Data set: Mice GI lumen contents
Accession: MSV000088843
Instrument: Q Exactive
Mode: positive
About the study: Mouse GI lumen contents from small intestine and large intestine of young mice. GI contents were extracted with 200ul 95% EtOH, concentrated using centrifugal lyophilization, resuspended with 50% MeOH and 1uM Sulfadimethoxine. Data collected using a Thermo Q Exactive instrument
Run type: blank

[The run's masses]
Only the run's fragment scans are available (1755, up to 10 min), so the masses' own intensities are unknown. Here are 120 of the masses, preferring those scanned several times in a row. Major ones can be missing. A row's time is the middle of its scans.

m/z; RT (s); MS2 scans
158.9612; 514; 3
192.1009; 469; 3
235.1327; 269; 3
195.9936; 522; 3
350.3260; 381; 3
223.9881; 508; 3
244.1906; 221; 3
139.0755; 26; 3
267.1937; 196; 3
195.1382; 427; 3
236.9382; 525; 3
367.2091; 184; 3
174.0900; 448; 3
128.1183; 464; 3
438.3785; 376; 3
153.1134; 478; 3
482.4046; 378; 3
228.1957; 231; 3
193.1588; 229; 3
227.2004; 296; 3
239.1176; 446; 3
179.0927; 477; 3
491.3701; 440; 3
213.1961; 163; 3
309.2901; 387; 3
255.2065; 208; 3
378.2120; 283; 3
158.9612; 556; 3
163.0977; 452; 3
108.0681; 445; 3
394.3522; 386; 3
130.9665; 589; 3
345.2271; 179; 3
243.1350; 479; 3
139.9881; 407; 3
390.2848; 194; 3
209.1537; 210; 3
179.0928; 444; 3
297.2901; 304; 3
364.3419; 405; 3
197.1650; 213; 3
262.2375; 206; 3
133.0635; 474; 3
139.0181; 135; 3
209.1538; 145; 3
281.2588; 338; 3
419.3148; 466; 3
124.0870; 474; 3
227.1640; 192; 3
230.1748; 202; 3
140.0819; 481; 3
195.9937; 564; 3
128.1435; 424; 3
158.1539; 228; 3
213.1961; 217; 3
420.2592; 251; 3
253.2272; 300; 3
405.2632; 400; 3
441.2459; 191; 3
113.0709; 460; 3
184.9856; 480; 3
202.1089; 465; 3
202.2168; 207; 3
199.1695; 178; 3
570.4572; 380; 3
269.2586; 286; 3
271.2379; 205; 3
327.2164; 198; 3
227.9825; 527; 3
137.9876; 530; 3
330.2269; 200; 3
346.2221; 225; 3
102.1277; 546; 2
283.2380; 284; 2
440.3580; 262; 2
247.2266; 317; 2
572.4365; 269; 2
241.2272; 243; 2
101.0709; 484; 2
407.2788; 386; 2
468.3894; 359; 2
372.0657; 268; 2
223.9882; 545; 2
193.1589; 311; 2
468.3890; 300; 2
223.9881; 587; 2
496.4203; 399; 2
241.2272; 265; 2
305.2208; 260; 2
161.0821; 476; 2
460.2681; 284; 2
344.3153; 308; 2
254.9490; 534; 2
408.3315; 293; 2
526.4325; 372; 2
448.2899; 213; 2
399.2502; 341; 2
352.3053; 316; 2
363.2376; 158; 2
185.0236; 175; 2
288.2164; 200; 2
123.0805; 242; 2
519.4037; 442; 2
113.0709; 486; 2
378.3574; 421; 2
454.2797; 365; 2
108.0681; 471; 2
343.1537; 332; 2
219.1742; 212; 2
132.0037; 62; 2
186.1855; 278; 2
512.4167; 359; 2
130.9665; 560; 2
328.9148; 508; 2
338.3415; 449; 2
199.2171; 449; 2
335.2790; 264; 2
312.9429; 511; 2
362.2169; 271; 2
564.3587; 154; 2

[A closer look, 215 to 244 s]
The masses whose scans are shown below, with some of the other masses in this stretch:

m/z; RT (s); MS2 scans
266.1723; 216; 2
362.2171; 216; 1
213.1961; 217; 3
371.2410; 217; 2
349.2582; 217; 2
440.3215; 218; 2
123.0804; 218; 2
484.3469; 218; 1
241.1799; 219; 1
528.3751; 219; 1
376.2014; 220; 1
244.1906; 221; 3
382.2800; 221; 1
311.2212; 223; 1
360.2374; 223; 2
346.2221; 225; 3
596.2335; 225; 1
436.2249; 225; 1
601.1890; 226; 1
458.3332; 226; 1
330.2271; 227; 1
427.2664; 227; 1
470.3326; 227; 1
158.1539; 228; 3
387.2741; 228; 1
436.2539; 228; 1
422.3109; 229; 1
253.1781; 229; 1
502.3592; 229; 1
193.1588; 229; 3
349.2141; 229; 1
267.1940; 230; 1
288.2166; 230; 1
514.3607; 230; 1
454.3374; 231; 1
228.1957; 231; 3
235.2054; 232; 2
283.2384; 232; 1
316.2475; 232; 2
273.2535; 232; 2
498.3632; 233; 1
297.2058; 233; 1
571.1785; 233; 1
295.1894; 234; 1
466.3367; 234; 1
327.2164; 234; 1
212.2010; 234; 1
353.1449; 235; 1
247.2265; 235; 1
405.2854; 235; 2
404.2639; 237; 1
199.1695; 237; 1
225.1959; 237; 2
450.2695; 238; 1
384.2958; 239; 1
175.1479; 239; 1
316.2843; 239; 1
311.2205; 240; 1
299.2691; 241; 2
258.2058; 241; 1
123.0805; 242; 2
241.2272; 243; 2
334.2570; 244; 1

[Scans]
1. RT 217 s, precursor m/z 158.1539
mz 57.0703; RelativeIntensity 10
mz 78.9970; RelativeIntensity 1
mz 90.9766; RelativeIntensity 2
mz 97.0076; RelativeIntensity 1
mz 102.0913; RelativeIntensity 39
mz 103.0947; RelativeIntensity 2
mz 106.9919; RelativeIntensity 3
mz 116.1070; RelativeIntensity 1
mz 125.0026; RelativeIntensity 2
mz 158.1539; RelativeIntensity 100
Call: Ion C9H20NO+, likely [M+H]+ of C9H19NO; structure open.

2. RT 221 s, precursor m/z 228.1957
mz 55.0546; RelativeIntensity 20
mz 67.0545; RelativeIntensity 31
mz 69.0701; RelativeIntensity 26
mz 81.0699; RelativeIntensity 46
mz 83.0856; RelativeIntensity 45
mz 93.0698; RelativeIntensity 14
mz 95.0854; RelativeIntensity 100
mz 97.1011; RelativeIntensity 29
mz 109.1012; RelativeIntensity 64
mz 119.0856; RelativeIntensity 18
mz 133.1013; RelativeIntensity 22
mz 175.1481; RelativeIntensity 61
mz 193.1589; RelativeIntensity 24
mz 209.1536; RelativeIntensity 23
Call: Peaks explained: 175.1481 C13H19+, 109.1012 C8H13+, 95.0854 C7H11+, 83.0856 C6H11+, 81.0699 C6H9+, 67.0545 C5H7+. Ion formula C13H26NO2+; adduct and structure open.

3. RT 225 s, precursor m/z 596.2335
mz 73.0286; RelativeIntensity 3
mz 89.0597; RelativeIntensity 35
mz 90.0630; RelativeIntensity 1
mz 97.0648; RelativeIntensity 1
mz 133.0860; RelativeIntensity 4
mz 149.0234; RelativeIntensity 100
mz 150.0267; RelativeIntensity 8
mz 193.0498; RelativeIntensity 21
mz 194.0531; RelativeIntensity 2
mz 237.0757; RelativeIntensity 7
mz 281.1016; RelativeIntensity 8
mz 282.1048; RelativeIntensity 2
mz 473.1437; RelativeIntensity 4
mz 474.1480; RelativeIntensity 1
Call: Ion C28H38NO13+, likely [M+NH4]+ of C28H34O13; structure open.
Structure candidates for C28H34O13 [M+NH4]+, most likely first:
  O=C(OCCOCCO)c1ccccc1C(=O)OCCOCCOC(=O)c1ccccc1C(=O)OCCOCCO (0.27)
  none of these (0.73)

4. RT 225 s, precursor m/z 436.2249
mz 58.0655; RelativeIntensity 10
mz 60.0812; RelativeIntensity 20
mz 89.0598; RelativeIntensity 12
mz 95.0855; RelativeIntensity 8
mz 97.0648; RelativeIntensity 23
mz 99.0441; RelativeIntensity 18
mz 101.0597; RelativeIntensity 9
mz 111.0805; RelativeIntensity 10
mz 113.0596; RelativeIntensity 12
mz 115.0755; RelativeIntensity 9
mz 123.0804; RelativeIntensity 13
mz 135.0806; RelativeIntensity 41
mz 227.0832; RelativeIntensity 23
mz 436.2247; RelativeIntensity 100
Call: Low-mass fragments fit 135.0806 C9H11O+, 123.0804 C8H11O+, 99.0441 C5H7O2+, 97.0648 C6H9O+, 60.0812 C3H10N+. Formula: undetermined. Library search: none.

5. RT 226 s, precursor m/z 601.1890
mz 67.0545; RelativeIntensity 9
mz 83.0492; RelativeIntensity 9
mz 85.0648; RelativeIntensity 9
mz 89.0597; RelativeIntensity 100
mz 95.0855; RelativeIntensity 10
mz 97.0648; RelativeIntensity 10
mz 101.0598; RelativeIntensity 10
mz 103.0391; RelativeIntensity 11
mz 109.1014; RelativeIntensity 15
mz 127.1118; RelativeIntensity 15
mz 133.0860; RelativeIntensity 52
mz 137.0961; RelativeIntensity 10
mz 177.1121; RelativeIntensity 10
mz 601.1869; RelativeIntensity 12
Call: Appears at about the same time as scan 3, and the two masses fit one molecule, C28H34O13, as [M+NH4]+ there and [M+Na]+ here. That would make the ion C28H34NaO13+.

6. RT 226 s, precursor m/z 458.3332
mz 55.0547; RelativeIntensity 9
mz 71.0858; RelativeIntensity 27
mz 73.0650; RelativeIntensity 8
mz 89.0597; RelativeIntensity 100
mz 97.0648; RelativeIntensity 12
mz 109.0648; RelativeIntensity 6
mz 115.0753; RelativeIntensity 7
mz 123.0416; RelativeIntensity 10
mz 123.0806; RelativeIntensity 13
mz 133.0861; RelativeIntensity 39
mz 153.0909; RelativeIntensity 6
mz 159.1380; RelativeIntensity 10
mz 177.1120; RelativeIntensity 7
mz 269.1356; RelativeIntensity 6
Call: Low-mass fragments fit 133.0861 C6H13O3+, 123.0806 C8H11O+, 97.0648 C6H9O+, 89.0597 C4H9O2+, 71.0858 C5H11+. Formula: undetermined. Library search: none.

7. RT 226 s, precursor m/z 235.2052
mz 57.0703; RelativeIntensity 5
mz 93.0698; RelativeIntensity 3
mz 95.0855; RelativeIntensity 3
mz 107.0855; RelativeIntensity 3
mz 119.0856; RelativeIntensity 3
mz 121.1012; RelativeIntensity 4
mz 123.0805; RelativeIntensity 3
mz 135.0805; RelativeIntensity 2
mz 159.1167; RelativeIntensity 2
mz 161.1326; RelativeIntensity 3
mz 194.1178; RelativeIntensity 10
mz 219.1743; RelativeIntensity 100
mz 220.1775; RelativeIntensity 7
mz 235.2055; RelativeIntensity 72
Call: Ion C16H27O+, likely [M+H]+ of C16H26O; structure open.

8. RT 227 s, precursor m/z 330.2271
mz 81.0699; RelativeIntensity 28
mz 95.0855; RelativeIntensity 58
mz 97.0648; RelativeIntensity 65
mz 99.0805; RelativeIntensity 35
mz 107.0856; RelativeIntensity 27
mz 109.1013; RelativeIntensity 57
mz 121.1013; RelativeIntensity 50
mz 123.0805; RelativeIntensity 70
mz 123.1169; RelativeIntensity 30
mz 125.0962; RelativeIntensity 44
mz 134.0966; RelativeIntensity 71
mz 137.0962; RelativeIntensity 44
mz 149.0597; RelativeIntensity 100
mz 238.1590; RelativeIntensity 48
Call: Peaks explained: 149.0597 C9H9O2+, 123.0805 C8H11O+. Ion formula C17H32NO5+; adduct and structure open.

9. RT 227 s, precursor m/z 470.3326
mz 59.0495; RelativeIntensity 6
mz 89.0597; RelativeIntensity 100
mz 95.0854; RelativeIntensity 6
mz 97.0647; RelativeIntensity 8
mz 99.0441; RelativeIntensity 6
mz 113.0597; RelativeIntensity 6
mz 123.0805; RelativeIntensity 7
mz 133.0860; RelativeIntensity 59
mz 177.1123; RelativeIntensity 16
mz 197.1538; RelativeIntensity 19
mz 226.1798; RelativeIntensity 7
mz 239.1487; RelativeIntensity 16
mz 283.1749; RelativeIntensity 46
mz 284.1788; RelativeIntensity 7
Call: Low-mass fragments fit 133.0860 C6H13O3+, 123.0805 C8H11O+, 97.0647 C6H9O+, 95.0854 C7H11+, 89.0597 C4H9O2+. Formula candidates: C22H48NO9+, score 0.37. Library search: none.

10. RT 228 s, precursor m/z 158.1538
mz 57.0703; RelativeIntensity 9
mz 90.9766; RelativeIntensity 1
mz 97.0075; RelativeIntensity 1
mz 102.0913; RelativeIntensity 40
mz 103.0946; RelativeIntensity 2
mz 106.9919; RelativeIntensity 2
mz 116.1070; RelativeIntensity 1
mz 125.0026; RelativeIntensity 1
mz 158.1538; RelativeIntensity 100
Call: Fragments: 102.0913 C5H12NO+, 57.0703 C4H9+. Ion C9H20NO+, likely [M+H]+ of C9H19NO; structure open.

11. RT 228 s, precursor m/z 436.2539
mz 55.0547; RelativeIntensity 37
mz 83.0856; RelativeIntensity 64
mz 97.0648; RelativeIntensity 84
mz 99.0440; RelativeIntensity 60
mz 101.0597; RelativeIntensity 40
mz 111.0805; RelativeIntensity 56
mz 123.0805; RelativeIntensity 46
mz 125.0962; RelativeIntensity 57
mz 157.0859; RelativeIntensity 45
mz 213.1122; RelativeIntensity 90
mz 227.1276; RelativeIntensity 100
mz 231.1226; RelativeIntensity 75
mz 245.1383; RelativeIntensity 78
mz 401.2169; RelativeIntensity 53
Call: Mass differences fit H2O + NH3 to 401.2169. Tentative composition C20H38NO9+.

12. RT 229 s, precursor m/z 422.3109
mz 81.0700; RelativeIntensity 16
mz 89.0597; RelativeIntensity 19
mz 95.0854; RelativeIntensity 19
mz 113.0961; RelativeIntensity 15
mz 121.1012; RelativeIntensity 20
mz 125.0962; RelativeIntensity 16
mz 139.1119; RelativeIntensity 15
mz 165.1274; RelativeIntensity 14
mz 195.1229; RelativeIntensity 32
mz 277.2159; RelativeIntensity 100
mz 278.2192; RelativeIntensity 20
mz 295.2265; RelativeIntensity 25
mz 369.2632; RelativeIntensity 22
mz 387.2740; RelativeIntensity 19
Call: Ion C21H44NO7+, likely [M+NH4]+ of C21H40O7; structure open. Class: Fatty Acyls.

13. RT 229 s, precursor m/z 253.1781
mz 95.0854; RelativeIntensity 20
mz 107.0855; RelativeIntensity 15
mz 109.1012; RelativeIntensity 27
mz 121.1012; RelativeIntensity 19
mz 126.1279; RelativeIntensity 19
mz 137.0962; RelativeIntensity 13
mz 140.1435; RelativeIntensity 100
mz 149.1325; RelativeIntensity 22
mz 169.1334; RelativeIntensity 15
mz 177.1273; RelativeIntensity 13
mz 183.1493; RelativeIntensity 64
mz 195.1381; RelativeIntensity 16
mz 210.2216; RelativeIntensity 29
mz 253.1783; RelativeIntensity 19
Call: Low-mass fragments fit 149.1325 C11H17+, 137.0962 C9H13O+, 109.1012 C8H13+, 107.0855 C8H11+, 95.0854 C7H11+. Formula: undetermined. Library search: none.

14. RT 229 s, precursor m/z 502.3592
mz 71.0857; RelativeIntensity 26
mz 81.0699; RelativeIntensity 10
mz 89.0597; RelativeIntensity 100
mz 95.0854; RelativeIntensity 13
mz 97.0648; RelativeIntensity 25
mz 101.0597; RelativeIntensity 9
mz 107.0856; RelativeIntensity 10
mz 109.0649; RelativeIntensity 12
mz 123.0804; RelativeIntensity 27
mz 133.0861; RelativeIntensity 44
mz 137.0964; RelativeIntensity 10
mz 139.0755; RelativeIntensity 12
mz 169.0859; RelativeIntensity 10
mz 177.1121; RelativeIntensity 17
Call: Low-mass fragments fit 133.0861 C6H13O3+, 123.0804 C8H11O+, 97.0648 C6H9O+, 89.0597 C4H9O2+, 71.0857 C5H11+. Formula: undetermined. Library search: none.

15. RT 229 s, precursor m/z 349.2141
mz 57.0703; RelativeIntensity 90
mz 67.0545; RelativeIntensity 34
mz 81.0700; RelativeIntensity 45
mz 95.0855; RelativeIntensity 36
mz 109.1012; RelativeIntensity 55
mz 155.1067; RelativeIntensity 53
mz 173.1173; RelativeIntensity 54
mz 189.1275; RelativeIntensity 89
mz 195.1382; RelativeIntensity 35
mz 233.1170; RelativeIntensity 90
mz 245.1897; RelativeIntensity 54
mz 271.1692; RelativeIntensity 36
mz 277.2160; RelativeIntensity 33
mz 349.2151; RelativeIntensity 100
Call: Low-mass fragments fit 173.1173 C9H17O3+, 155.1067 C9H15O2+, 109.1012 C8H13+, 81.0700 C6H9+, 57.0703 C4H9+. Formula: undetermined. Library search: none.

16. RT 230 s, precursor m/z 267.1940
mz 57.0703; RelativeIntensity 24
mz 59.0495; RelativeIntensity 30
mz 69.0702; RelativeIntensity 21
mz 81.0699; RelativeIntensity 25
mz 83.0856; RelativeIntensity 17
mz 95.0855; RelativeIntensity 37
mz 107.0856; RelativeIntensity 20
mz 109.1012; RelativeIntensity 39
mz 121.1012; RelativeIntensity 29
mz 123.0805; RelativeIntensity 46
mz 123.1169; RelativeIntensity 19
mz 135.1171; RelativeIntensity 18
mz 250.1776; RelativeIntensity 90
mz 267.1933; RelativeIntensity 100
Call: Low-mass fragments fit 123.0805 C8H11O+, 109.1012 C8H13+, 95.0855 C7H11+, 81.0699 C6H9+, 59.0495 C3H7O+. Formula: undetermined. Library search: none.

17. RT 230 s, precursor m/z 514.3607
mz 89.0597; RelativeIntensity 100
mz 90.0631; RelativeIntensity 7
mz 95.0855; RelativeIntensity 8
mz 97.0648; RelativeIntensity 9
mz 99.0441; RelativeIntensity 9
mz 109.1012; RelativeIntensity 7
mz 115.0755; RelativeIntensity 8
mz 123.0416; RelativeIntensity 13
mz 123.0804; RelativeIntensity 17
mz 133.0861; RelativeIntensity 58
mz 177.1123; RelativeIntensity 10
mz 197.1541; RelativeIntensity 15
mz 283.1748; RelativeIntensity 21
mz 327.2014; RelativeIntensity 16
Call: Low-mass fragments fit 133.0861 C6H13O3+, 123.0804 C8H11O+, 99.0441 C5H7O2+, 97.0648 C6H9O+, 89.0597 C4H9O2+. Formula: undetermined. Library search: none.

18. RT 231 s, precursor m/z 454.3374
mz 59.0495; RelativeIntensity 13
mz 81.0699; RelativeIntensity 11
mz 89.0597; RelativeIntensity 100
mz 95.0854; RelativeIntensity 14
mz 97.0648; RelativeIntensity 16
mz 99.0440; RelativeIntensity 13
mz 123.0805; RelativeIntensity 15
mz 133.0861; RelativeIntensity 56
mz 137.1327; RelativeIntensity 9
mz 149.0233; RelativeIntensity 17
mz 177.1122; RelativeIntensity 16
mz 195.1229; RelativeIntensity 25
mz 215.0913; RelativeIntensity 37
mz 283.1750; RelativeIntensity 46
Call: Low-mass fragments fit 133.0861 C6H13O3+, 123.0805 C8H11O+, 97.0648 C6H9O+, 95.0854 C7H11+, 89.0597 C4H9O2+. Formula candidates: C22H48NO8+, score 0.57. Top candidate: [M+NH4]+ of C22H44O8. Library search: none.

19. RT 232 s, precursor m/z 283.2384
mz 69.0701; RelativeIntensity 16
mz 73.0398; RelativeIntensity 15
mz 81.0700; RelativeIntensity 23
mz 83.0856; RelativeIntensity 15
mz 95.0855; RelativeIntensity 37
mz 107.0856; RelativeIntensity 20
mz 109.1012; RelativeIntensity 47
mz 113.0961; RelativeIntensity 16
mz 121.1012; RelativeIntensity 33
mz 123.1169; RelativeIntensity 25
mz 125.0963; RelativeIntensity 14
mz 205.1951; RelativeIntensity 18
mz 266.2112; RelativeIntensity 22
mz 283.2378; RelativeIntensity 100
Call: Fragment formulas: 109.1012 C8H13+, 95.0855 C7H11+, 81.0700 C6H9+. The ion is best explained as C16H31N2O2+.

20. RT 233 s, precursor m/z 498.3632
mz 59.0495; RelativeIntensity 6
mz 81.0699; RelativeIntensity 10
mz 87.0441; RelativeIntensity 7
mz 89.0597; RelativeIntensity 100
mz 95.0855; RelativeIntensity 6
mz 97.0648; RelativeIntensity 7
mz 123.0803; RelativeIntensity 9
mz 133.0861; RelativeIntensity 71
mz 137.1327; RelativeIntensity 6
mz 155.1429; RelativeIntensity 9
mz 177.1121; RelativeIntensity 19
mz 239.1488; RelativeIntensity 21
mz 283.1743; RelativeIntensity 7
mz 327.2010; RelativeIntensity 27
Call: Tentative composition C24H52NO9+.

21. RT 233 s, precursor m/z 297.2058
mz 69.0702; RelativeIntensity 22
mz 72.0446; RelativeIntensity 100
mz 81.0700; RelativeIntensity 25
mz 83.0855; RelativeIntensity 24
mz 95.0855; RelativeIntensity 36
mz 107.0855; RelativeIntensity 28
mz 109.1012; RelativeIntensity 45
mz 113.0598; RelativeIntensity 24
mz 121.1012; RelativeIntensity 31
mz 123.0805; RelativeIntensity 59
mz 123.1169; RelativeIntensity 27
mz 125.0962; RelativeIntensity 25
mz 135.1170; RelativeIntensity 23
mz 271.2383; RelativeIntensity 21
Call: Low-mass fragments fit 123.0805 C8H11O+, 109.1012 C8H13+, 107.0855 C8H11+, 95.0855 C7H11+, 72.0446 C3H6NO+. Formula: undetermined. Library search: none.

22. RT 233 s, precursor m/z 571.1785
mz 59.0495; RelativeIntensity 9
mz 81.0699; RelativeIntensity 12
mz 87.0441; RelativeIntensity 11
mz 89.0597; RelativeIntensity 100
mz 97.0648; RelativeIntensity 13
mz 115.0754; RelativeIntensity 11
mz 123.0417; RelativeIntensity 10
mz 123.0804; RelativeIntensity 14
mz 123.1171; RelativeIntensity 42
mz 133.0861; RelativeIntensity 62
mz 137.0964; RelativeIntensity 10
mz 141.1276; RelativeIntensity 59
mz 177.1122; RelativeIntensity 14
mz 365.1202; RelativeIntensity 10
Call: Low-mass fragments fit 141.1276 C9H17O+, 133.0861 C6H13O3+, 123.0804 C8H11O+, 97.0648 C6H9O+, 89.0597 C4H9O2+. Formula candidates: C27H32NaO12+, score 0.39. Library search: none.

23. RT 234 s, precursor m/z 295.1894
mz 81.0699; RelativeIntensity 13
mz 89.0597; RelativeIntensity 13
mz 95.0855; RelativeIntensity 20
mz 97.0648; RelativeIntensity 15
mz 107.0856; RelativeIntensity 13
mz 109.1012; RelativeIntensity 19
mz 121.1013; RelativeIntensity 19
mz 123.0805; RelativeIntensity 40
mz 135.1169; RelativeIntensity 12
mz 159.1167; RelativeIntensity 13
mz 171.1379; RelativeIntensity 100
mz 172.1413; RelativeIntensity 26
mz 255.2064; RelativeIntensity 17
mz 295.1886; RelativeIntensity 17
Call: Fragments: 171.1379 C10H19O2+, 159.1167 C12H15+, 123.0805 C8H11O+, 109.1012 C8H13+, 97.0648 C6H9O+, 95.0855 C7H11+. Tentative composition C17H27O4+.

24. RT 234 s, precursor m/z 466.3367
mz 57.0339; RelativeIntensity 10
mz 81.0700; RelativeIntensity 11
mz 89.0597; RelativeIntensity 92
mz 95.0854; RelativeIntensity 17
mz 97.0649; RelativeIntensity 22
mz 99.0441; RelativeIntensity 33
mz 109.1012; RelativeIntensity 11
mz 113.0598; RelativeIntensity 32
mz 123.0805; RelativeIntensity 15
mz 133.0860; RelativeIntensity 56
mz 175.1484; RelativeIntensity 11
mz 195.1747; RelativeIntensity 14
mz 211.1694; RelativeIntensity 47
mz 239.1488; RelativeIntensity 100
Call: Tentative composition C23H48NO8+.

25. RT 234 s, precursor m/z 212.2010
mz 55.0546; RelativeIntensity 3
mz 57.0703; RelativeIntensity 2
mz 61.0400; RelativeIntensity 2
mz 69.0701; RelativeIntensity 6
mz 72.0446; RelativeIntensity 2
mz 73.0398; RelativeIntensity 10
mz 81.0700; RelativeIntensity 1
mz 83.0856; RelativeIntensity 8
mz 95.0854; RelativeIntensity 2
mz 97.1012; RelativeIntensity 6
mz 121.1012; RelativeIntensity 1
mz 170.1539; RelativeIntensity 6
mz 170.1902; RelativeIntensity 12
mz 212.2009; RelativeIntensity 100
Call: Mass differences fit C2H2O to 170.1902, C3H6 to 170.1539. Ion C13H26NO+, likely [M+H]+ of C13H25NO; structure open.

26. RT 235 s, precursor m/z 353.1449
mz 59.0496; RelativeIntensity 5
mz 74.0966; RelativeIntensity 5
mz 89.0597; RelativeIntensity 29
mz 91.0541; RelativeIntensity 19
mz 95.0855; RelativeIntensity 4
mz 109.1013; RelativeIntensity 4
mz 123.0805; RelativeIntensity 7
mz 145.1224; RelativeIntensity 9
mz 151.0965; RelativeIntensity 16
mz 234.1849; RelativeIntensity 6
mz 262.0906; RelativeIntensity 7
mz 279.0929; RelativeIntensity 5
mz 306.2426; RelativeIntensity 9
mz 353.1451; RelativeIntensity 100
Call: Ion formula C25H22P+; adduct and structure open.

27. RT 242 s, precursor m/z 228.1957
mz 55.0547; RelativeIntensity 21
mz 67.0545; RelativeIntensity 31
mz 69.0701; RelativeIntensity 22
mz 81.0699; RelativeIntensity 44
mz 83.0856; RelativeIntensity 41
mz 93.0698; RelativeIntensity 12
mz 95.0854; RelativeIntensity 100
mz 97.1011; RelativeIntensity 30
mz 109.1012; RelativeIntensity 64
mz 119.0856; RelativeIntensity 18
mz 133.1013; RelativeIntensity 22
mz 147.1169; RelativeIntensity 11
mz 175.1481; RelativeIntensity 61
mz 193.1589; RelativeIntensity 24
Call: Ion formula C13H26NO2+; adduct and structure open.

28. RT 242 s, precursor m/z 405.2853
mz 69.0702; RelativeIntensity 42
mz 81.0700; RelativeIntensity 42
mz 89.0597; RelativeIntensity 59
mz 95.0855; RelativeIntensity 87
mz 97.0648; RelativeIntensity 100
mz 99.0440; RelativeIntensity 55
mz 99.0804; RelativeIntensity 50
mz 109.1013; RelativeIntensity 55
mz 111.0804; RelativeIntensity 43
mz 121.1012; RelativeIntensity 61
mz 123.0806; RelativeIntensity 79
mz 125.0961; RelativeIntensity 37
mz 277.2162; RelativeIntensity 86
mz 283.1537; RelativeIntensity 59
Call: Low-mass fragments fit 123.0806 C8H11O+, 109.1013 C8H13+, 97.0648 C6H9O+, 95.0855 C7H11+, 89.0597 C4H9O2+. Formula candidates: C21H41O7+, score 0.25. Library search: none.

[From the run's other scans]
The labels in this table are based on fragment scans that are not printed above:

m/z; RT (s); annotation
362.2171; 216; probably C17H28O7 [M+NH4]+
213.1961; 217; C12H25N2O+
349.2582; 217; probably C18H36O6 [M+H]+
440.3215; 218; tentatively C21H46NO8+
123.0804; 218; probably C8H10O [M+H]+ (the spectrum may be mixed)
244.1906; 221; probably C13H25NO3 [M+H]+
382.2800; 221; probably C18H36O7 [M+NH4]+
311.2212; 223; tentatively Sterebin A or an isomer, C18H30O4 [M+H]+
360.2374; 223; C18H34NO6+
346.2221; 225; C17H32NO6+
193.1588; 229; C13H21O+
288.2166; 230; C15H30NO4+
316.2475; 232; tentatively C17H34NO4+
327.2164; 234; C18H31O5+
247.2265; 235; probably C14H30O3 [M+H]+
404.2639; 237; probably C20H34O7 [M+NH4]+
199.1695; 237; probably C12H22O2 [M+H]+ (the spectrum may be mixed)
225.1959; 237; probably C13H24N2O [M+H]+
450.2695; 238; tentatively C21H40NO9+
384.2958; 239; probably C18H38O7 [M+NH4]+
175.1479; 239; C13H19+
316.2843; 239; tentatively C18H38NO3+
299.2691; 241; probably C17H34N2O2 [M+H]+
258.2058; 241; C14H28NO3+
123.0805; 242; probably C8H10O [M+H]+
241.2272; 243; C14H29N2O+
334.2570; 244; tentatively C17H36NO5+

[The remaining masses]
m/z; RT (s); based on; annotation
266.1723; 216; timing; probably [M+Na]+ of the molecule that gives 244.1906 (C13H25NO3)
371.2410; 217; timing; probably [M+Na]+ of the molecule that gives 349.2582 (C18H36O6)
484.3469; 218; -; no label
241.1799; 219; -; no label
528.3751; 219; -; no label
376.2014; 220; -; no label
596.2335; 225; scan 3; probably C28H34O13 [M+NH4]+
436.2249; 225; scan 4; no label
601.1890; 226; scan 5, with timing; probably [M+Na]+ of the molecule that gives 596.2335 (C28H34O13)
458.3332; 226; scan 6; no label
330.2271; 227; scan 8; C17H32NO5+
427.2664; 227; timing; probably [M+Na]+ of the molecule that gives 422.3109 (C21H40O7)
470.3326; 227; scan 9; no label
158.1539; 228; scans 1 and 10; probably C9H19NO [M+H]+
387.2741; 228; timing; probably [M+H-H2O]+ of the molecule that gives 422.3109 (C21H40O7)
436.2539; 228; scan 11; tentatively C20H38NO9+
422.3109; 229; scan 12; probably C21H40O7 [M+NH4]+
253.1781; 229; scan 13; no label
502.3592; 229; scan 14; no label
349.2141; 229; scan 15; no label
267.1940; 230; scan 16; no label
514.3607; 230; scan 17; no label
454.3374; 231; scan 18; no label
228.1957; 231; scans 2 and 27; C13H26NO2+
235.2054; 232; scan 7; probably C16H26O [M+H]+
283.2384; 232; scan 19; C16H31N2O2+
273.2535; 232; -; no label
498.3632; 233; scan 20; tentatively C24H52NO9+
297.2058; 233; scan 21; no label
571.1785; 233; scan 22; no label
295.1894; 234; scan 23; tentatively C17H27O4+
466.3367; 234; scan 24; tentatively C23H48NO8+
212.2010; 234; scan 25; probably C13H25NO [M+H]+
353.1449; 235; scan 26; probably C25H22P+
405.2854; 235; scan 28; no label
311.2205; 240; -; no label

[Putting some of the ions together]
- At 217 s, 2 masses probably come from one molecule, C18H36O6: 349.2582 [M+H]+ and 371.2410 [M+Na]+.
- At 221 s, 2 masses probably come from one molecule, C13H25NO3: 244.1906 [M+H]+ and 266.1723 [M+Na]+.
- At 225 s, 2 masses probably come from one molecule, C28H34O13: 596.2335 [M+NH4]+ and 601.1890 [M+Na]+.
- At 229 s, 3 masses probably come from one molecule, C21H40O7: 422.3109 [M+NH4]+, 427.2664 [M+Na]+ and 387.2741 [M+H-H2O]+.